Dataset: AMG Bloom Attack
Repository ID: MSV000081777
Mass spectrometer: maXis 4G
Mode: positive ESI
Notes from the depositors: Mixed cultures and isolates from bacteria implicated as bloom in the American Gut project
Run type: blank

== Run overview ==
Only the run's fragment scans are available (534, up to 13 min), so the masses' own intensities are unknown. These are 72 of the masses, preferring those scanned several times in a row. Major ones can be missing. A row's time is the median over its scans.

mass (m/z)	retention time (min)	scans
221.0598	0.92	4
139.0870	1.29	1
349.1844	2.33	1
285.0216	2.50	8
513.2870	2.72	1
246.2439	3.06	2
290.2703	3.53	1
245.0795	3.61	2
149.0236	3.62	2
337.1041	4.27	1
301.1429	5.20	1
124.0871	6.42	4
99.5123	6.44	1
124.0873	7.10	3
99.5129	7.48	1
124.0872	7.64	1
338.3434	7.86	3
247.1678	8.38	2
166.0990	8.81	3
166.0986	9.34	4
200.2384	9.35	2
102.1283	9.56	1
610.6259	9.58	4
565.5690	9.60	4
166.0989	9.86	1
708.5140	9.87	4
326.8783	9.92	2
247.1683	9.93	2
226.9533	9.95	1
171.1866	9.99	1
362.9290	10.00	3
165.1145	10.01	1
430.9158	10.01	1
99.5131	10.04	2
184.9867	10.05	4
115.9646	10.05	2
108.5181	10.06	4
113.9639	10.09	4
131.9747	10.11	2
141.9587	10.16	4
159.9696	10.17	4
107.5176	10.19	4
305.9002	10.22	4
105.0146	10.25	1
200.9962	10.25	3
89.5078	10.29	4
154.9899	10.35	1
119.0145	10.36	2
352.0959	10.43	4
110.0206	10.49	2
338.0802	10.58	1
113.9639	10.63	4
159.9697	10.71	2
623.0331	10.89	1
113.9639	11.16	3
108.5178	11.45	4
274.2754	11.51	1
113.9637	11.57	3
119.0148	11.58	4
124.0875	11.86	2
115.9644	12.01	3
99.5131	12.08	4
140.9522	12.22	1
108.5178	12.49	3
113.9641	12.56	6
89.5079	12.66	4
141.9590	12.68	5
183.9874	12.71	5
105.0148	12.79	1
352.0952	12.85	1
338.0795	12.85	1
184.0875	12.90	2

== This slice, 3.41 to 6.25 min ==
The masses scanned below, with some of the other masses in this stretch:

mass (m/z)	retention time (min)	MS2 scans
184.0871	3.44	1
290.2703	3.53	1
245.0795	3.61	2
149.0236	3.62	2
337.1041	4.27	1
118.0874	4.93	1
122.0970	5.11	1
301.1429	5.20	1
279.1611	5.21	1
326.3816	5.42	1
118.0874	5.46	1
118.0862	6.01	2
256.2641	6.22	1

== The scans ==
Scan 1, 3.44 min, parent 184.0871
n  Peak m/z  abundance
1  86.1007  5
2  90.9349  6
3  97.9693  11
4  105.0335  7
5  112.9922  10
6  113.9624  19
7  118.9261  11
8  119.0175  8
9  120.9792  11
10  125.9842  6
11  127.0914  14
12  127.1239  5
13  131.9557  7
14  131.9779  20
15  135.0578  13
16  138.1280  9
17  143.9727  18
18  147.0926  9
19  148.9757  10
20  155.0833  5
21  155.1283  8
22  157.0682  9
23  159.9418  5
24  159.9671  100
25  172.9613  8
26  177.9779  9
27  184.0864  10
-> No annotation.

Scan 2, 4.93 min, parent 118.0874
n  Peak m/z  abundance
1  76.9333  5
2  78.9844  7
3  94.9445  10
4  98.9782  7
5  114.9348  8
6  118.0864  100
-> Composition C5H12NO2+; not identified further. A better scan would help confirm this.

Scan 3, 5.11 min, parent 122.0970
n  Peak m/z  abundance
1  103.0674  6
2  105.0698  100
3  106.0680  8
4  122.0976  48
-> Composition C8H12N+; not identified further. (p = 0.98). Likely class: Benzene and substituted derivatives. A better scan would help confirm this.
Annotated peaks: 122.0976 = precursor; 105.0698 = C8H9+ loss of NH3

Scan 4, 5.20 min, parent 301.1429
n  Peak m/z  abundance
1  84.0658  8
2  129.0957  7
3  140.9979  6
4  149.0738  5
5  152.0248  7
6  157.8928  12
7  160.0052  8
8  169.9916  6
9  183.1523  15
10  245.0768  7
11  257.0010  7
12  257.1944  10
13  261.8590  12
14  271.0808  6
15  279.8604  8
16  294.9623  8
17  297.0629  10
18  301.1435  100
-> Tentative composition C16H22NaO4+. A better scan would help confirm this.

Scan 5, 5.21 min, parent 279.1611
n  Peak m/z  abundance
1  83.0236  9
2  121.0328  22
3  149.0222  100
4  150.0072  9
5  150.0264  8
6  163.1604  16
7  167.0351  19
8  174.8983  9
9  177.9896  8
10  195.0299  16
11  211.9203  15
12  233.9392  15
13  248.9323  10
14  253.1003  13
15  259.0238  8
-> Likely formula C16H22O4 ([M+H]+, ion C16H23O4+). (p = 0.82). Likely class: Benzene and substituted derivatives.
Annotated peaks: 167.0351 = C8H7O4+; 149.0222 = C8H5O3+
Chance of each structure for C16H22O4 [M+H]+: Diisobutyl phthalate, CC(C)COC(=O)c1ccccc1C(=O)OCC(C)C: 0.05; di-sec-butyl phthalate, CCC(C)OC(=O)c1ccccc1C(=O)OC(C)CC: 0.05; something else: 0.90

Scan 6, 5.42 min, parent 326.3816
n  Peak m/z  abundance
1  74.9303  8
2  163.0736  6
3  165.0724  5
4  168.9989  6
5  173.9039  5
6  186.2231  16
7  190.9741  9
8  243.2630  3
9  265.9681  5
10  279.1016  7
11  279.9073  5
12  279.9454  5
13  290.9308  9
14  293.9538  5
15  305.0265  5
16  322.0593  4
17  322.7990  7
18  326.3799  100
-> Tentative composition C22H48N+. A better scan would help confirm this.

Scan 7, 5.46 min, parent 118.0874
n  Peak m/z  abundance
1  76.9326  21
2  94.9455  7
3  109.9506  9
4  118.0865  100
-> Tentative composition C5H12NO2+. A better scan would help confirm this.

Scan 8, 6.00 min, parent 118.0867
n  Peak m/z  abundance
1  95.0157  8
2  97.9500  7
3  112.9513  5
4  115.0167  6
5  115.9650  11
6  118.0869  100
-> Tentative composition C5H12NO2+. A better scan would help confirm this.

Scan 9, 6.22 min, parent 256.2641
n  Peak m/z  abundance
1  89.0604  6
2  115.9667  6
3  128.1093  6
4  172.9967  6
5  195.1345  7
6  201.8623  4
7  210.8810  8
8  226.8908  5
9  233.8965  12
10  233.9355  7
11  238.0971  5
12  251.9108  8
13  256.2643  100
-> Tentative composition C16H34NO+. A better scan would help confirm this.

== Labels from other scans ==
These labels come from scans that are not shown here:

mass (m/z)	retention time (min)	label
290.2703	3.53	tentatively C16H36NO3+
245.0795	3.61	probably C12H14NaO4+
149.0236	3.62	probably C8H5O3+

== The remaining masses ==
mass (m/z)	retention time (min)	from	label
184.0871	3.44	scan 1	no label
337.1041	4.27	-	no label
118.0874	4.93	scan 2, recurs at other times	probably C5H12NO2+ (perhaps background, or a peak's tail)
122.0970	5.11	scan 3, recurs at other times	probably C8H12N+ (perhaps background, or a peak's tail)
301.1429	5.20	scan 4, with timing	probably [M+Na]+ of the molecule that gives 279.1611 (C16H22O4)
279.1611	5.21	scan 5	probably C16H22O4 [M+H]+
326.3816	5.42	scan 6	tentatively C22H48N+
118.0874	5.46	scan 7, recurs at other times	tentatively C5H12NO2+ (perhaps background, or a peak's tail)
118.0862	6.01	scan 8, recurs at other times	tentatively C5H12NO2+ (perhaps background, or a peak's tail)
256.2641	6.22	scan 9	tentatively C16H34NO+

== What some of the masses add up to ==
- At 5.21 min, 2 masses probably come from one molecule, C16H22O4: 279.1611 [M+H]+ and 301.1429 [M+Na]+.